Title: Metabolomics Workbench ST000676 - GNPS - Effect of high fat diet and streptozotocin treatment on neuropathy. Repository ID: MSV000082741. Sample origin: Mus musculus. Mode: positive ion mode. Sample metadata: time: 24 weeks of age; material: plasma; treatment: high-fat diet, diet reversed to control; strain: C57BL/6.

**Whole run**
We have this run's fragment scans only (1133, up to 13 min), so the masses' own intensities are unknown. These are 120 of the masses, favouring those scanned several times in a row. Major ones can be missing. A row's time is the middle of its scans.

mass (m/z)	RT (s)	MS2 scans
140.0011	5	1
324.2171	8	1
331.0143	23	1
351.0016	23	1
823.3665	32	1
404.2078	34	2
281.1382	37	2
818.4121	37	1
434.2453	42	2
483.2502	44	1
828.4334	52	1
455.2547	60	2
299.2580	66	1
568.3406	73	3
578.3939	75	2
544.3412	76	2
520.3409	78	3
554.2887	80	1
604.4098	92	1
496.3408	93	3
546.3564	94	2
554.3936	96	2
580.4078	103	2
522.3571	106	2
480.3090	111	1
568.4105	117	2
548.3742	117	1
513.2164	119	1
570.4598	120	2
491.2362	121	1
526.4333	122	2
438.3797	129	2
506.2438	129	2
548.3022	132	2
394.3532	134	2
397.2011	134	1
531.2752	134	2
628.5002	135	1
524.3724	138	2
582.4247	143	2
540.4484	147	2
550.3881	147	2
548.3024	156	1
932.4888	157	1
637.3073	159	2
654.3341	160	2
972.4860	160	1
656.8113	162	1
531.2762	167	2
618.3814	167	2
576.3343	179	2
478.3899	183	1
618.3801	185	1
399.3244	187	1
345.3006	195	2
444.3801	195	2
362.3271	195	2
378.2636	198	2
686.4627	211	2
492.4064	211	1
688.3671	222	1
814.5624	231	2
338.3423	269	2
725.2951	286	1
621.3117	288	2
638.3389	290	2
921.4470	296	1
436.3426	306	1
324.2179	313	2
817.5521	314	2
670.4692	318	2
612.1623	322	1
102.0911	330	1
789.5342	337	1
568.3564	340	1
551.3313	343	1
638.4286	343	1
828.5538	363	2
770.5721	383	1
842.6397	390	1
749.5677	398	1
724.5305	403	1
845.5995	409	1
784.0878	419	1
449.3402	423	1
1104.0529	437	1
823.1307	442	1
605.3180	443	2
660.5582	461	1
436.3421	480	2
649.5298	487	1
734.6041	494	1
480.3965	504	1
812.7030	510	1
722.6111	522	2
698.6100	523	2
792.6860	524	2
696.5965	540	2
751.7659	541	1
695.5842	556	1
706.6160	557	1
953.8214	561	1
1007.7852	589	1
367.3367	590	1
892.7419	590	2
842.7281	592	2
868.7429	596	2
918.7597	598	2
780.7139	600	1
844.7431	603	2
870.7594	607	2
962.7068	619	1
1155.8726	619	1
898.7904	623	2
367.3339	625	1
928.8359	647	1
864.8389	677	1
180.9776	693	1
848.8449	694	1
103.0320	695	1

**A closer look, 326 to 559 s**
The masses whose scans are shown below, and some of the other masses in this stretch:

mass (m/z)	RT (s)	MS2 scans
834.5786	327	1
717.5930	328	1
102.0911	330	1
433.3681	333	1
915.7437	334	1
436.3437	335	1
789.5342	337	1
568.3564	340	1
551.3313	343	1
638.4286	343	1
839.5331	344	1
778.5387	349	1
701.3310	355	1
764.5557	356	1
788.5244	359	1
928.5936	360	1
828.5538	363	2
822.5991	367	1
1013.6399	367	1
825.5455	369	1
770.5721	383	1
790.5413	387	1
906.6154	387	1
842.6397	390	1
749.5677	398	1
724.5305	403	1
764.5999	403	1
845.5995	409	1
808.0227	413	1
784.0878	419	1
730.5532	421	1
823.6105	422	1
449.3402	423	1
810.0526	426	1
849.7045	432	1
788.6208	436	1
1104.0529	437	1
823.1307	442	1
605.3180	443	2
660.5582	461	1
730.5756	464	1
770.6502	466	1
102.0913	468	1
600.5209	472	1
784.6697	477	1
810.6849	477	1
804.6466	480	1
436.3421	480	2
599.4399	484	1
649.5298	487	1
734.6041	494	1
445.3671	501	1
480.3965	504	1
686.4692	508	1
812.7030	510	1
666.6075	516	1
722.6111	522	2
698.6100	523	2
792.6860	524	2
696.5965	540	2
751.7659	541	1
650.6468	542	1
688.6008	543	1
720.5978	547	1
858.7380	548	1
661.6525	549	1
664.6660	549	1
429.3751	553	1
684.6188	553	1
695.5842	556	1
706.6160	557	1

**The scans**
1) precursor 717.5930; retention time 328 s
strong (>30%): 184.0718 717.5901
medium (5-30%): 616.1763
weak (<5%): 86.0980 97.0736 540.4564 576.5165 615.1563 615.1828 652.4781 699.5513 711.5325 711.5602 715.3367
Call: sphingomyelin; SM 35:1;O2; C40H81N2O6P; [M+H]+. Sum composition; the individual chains are not resolved.
Assigned peaks: 184.0718 = C5H15NO4P+; 717.5901 = C40H82N2O6P+ (precursor)

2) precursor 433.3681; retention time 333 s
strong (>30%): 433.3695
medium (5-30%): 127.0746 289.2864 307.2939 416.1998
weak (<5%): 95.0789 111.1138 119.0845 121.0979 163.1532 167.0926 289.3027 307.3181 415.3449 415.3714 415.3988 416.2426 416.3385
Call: Losses from the precursor: NH3 to 416.3385. Formula: undetermined. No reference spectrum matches.

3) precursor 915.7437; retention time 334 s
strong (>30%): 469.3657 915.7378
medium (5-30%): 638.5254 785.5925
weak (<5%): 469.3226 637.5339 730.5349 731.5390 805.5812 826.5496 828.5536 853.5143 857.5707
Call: Best ion formula, uncertain: C58H100NaO6+. This scan alone may not settle the call.

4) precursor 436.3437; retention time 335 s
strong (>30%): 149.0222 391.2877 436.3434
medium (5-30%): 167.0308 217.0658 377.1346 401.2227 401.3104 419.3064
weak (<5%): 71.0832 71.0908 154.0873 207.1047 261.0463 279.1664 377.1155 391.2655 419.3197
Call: Best ion formula, uncertain: C26H46NO4+.

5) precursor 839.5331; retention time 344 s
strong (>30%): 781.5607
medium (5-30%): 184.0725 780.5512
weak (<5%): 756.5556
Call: Best ion formula, uncertain: C48H72N4NaO7+. This ion alone may not settle the call. Much of the strong signal is not assigned to this ion.

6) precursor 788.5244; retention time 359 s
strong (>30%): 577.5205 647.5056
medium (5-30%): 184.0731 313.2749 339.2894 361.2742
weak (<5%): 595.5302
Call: The ion is C45H75NO8P+. Likely class: Glycerophospholipids.
Assigned peaks: 184.0731 = C5H15NO4P+; 339.2894 = C21H39O3+; 361.2742 = C23H37O3+; 647.5056 = C43H67O4+

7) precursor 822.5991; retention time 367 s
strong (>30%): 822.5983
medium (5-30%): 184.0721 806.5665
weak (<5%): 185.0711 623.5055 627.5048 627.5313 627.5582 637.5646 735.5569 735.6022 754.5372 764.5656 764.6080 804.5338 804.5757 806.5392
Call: The ion is C47H85NO8P+.
Assigned peaks: 184.0721 = C5H15NO4P+; 627.5313 = C41H71O4+; 637.5646 = C40H78O3P+; 735.6022 = C45H84O5P+ (C2HNO3 lost); 754.5372 = C42H77NO8P+ (C5H8 lost); 764.5656 = C45H81O7P+•; 806.5665 = C46H81NO8P+ (CH4 lost); 822.5983 = C47H85NO8P+ (precursor)

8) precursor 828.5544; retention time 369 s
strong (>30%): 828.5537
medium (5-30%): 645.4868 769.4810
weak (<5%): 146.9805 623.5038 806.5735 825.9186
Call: Ion C46H80NNaO8P+, likely [M+Na]+ of C46H80NO8P; structure open. Likely class: Glycerophospholipids.
Assigned peaks: 769.4810 = C43H71NaO8P+ (C3H9N lost); 828.5537 = C46H80NNaO8P+ (precursor)

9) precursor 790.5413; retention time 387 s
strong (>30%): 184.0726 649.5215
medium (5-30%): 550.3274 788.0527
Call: The ion is C45H77NO8P+. Likely class: Glycerophospholipids.
Assigned peaks: 184.0726 = C5H15NO4P+; 550.3274 = C30H49NO6P+; 649.5215 = C43H69O4+

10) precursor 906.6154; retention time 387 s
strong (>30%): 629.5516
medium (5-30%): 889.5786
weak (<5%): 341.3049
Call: The ion is C47H89NO13P+. Likely class: Glycerophospholipids.
Assigned peaks: 341.3049 = C21H41O3+; 889.5786 = C47H86O13P+ (NH3 lost)

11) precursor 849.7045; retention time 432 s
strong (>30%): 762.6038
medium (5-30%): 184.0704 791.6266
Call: The ion is C47H98N2O8P+.
Assigned peaks: 762.6038 = C42H85NO8P+ (C5H13N lost); 791.6266 = C43H88N2O8P+ (C4H10 lost)

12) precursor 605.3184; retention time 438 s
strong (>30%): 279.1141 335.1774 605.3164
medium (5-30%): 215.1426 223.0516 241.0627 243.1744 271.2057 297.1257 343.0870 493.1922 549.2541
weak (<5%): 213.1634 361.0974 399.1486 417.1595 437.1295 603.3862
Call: Formula C33H50O6P2, ion [M+H]+. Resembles Bis (2,4-di-tert-butylphenyl) pentaerythritol diphosphite (CC(C)(C)c1ccc(OP2OCC3(CO2)COP(Oc2ccc(C(C)(C)C)cc2C(C)(C)C)OC3)c(C(C)(C)C)c1) but not peak for peak; possibly an isomer.
Assigned peaks: 213.1634 = C16H21+; 215.1426 = C15H19O+; 223.0516 = C11H12O3P+; 243.1744 = C17H23O+; 271.2057 = C19H27O+; 335.1774 = C19H28O3P+; 605.3164 = C33H51O6P2+ (precursor)

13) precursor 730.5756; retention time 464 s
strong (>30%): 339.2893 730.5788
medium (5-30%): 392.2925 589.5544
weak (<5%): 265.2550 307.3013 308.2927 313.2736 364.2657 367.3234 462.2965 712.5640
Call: Tentative: PE O-36:2 (C41H80NO7P, [M+H]+). Compound class: ether phosphatidylethanolamine.
Assigned peaks: 339.2893 = C21H39O3+; 462.2965 = C23H45NO6P+; 589.5544 = C39H73O3+; 712.5640 = C41H79NO6P+ (H2O lost); 730.5788 = C41H81NO7P+ (precursor)

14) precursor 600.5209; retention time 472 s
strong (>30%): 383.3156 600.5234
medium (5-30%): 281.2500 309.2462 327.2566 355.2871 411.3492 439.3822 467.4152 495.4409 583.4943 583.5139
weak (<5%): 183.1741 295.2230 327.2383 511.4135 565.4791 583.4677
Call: Formula only (level 4): ion C35H70NO6+; adduct uncertain.
Assigned peaks: 183.1741 = C12H23O+; 309.2462 = C22H31N+•; 327.2566 = C22H33NO+•; 383.3156 = C23H43O4+; 495.4409 = C31H59O4+; 583.4943 = C35H67O6+ (NH3 lost); 600.5234 = C35H70NO6+ (precursor)

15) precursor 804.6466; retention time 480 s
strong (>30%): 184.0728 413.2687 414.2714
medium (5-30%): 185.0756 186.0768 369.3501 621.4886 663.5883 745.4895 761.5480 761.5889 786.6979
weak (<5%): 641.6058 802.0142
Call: [M+H]+ of PC 37:0, C45H90NO8P (rule-based lipid annotation).
Assigned peaks: 184.0728 = C5H15NO4P+; 369.3501 = C27H45+; 413.2687 = C26H37O4+; 663.5883 = C42H79O5+

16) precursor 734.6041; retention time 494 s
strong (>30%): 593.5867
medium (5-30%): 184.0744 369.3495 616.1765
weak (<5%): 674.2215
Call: The ion is C41H85NO7P+. Likely class: Glycerophospholipids.
Assigned peaks: 369.3495 = C27H45+; 593.5867 = C39H77O3+

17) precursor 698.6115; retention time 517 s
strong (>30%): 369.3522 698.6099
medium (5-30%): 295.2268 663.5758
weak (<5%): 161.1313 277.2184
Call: Ion C45H80NO4+, likely [M+NH4]+ of C45H76O4; structure open. Likely class: Steroids and steroid derivatives.
Assigned peaks: 295.2268 = C18H31O3+; 369.3522 = C27H45+; 698.6099 = C45H80NO4+ (precursor)

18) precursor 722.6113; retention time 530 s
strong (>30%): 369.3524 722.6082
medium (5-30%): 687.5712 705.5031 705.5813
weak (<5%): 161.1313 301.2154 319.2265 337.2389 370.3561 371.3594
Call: Lipid CE 20:4;O2 (C47H76O4, [M+NH4]+); chains and positions are not fixed.
Assigned peaks: 369.3524 = C27H45+; 687.5712 = C47H75O3+ (H2O + NH3 lost); 705.5813 = C47H77O4+ (NH3 lost); 722.6082 = C47H80NO4+ (precursor)

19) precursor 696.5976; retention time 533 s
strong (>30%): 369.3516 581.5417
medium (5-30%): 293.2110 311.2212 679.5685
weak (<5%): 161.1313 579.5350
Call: Ion C45H78NO4+, likely [M+NH4]+ of C45H74O4; structure open. Likely class: Steroids and steroid derivatives.
Assigned peaks: 293.2110 = C18H29O3+; 311.2212 = C18H31O4+; 369.3516 = C27H45+; 679.5685 = C45H75O4+ (NH3 lost)

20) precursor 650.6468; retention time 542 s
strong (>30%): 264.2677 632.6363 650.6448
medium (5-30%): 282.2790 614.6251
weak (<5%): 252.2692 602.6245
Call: Cer 18:1;O2/24:0, C42H83NO3, [M+H]+; ceramide by its class-specific fragments.
Assigned peaks: 264.2677 = C18H34N+; 282.2790 = C18H36NO+; 614.6251 = C42H80NO+ (2 H2O lost); 632.6363 = C42H82NO2+ (H2O lost); 650.6448 = C42H84NO3+ (precursor)

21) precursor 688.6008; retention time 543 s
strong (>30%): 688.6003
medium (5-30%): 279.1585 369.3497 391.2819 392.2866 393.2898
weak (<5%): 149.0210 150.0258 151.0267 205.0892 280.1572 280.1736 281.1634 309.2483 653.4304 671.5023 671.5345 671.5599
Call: Appears at about the same time as scan 20, and together they fit one molecule, C42H83NO3, as [M+H]+ there and [M+K]+ here. Going by this scan only: CE 20:5, C47H74O2, [M+NH4]+; cholesteryl ester by its class-specific fragments. The chain is known only by its carbons and double bonds.
Assigned peaks: 205.0892 = C15H11N+•; 369.3497 = C27H45+; 688.6003 = C47H78NO2+ (precursor)

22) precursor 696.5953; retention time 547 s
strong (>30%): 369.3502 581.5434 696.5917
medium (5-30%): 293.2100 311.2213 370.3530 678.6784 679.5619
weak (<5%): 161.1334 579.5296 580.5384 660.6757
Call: Ion C45H78NO4+, likely [M+NH4]+ of C45H74O4; structure open. Likely class: Steroids and steroid derivatives.
Assigned peaks: 293.2100 = C18H29O3+; 311.2213 = C18H31O4+; 369.3502 = C27H45+; 579.5296 = C37H71O4+; 679.5619 = C45H75O4+ (NH3 lost); 696.5917 = C45H78NO4+ (precursor)

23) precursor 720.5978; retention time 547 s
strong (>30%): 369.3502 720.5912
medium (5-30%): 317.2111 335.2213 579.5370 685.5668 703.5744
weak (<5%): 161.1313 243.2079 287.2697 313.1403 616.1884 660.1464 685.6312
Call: The ion is C47H78NO4+. Likely class: Steroids and steroid derivatives.
Assigned peaks: 317.2111 = C20H29O3+; 335.2213 = C20H31O4+; 369.3502 = C27H45+; 720.5912 = C47H78NO4+ (precursor)

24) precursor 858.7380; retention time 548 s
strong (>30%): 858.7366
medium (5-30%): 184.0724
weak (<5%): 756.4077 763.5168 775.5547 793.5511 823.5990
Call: Lipid: PC O-42:1 (C50H100NO7P, [M+H]+). Only the total of carbons and double bonds is known.
Assigned peaks: 184.0724 = C5H15NO4P+; 858.7366 = C50H101NO7P+ (precursor)

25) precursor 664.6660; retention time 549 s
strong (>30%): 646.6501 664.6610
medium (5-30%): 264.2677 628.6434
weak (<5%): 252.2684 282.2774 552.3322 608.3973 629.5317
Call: Ion C43H86NO3+, likely [M+H]+ of C43H85NO3; structure open. Likely class: Sphingolipids.
Assigned peaks: 264.2677 = C18H34N+; 646.6501 = C43H84NO2+ (H2O lost); 664.6610 = C43H86NO3+ (precursor)

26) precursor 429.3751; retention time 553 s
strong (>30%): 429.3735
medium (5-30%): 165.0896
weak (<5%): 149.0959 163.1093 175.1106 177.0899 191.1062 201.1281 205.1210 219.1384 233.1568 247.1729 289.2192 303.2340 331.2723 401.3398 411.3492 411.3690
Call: The ion is C29H49O2+. Likely class: Prenol lipids.
Assigned peaks: 149.0959 = C10H13O+; 165.0896 = C10H13O2+; 175.1106 = C12H15O+; 177.0899 = C11H13O2+; 191.1062 = C12H15O2+; 201.1281 = C14H17O+; 205.1210 = C13H17O2+; 219.1384 = C14H19O2+; 401.3398 = C27H45O2+ (C2H4 lost); 429.3735 = C29H49O2+ (precursor)
Possible structures (probability): Cc1c(C)c2c(c(C)c1O)C=CC(C)(CCCC(C)CCCC(C)CCCC(C)C)O2 as [M+H]+ 0.12; Tocopherylquinone, CC1=C(C)C(=O)C(CCC(C)(O)CCCC(C)CCCC(C)CCCC(C)C)=C(C)C1=O as [M+H-H2O]+ 0.09; Cc1c(C)c2c(c(C)c1O)CCC(C)(CCCC(C)CCCC(C)CCCC(C)(C)O)O2 as [M+H-H2O]+ 0.04; 13-hydroxy-alpha-tocopherol, Cc1c(C)c2c(c(C)c1O)CCC(C)(CCCC(C)CCCC(C)CCCC(C)CO)O2 as [M+H-H2O]+ 0.03; not listed 0.72

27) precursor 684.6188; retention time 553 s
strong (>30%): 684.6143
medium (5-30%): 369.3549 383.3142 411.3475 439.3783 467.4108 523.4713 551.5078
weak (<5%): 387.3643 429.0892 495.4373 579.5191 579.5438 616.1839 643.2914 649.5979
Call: The ion is C41H82NO6+. Likely class: Glycerolipids.
Assigned peaks: 383.3142 = C23H43O4+; 411.3475 = C25H47O4+; 439.3783 = C27H51O4+; 467.4108 = C29H55O4+; 495.4373 = C31H59O4+; 523.4713 = C33H63O4+; 551.5078 = C38H65NO+•; 684.6143 = C41H82NO6+ (precursor)

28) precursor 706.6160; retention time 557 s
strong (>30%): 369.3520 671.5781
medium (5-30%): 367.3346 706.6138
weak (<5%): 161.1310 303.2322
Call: Lipid CE 20:4;O (C47H76O3, [M+NH4]+); chains and positions are not fixed.
Assigned peaks: 303.2322 = C20H31O2+; 367.3346 = C27H43+; 369.3520 = C27H45+; 671.5781 = C47H75O2+ (H2O + NH3 lost); 706.6138 = C47H80NO3+ (precursor)

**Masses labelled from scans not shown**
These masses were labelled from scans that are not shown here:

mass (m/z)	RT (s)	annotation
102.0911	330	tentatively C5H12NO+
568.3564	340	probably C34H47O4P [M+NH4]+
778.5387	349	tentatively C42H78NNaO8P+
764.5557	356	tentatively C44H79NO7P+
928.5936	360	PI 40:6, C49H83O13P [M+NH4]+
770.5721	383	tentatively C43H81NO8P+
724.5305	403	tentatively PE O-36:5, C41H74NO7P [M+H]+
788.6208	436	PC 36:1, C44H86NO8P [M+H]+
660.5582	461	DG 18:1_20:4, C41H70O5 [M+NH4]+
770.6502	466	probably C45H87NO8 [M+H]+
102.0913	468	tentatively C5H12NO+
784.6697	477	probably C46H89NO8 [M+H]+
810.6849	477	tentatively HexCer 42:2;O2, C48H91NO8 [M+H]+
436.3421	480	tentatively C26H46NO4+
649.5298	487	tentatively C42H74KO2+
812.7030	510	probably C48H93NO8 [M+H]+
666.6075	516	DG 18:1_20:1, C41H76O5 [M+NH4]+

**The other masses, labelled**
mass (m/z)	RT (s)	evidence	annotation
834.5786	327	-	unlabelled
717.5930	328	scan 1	SM 35:1;O2, C40H81N2O6P [M+H]+
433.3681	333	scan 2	unlabelled
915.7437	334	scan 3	tentatively C58H100NaO6+
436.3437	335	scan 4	tentatively C26H46NO4+
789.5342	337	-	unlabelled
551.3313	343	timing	probably [M+H]+ of the molecule that gives 568.3564 (C34H47O4P)
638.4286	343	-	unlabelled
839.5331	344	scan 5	tentatively C48H72N4NaO7+ (the spectrum may be mixed)
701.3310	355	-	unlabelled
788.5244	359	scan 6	C45H75NO8P+
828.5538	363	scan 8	probably C46H80NO8P [M+Na]+
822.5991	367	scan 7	C47H85NO8P+
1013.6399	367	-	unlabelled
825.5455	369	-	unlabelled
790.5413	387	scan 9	C45H77NO8P+
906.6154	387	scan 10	C47H89NO13P+
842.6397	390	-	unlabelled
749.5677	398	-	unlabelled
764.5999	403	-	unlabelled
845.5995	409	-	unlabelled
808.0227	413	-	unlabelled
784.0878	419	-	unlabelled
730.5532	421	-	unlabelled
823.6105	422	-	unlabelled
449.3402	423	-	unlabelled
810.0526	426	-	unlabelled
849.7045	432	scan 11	C47H98N2O8P+
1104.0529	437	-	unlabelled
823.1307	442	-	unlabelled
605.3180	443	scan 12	tentatively Bis (2,4-di-tert-butylphenyl) pentaerythritol diphosphite or an isomer, C33H50O6P2 [M+H]+, usually a lab contaminant
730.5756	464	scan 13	tentatively PE O-36:2 or an isomer, C41H80NO7P [M+H]+
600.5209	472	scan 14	C35H70NO6+
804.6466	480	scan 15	PC 37:0, C45H90NO8P [M+H]+
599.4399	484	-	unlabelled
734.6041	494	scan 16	C41H85NO7P+
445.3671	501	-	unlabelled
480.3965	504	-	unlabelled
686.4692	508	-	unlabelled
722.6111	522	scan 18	CE 20:4;O2, C47H76O4 [M+NH4]+
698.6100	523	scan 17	probably C45H76O4 [M+NH4]+
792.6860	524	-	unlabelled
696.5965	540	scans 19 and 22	probably C45H74O4 [M+NH4]+
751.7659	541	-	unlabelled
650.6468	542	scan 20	Cer 18:1;O2/24:0, C42H83NO3 [M+H]+
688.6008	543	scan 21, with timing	CE 20:5, C47H74O2 [M+NH4]+, though it may just be [M+K]+ of the molecule that gives 650.6468 (Cer 18:1;O2/24:0)
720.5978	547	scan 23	C47H78NO4+
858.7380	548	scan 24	PC O-42:1, C50H100NO7P [M+H]+
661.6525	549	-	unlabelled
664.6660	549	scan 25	probably C43H85NO3 [M+H]+
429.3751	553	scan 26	C29H49O2+
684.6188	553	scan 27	C41H82NO6+
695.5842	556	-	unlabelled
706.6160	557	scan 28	CE 20:4;O, C47H76O3 [M+NH4]+

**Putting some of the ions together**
- At 340 s, 2 masses probably come from one molecule, C34H47O4P: 568.3564 [M+NH4]+ and 551.3313 [M+H]+.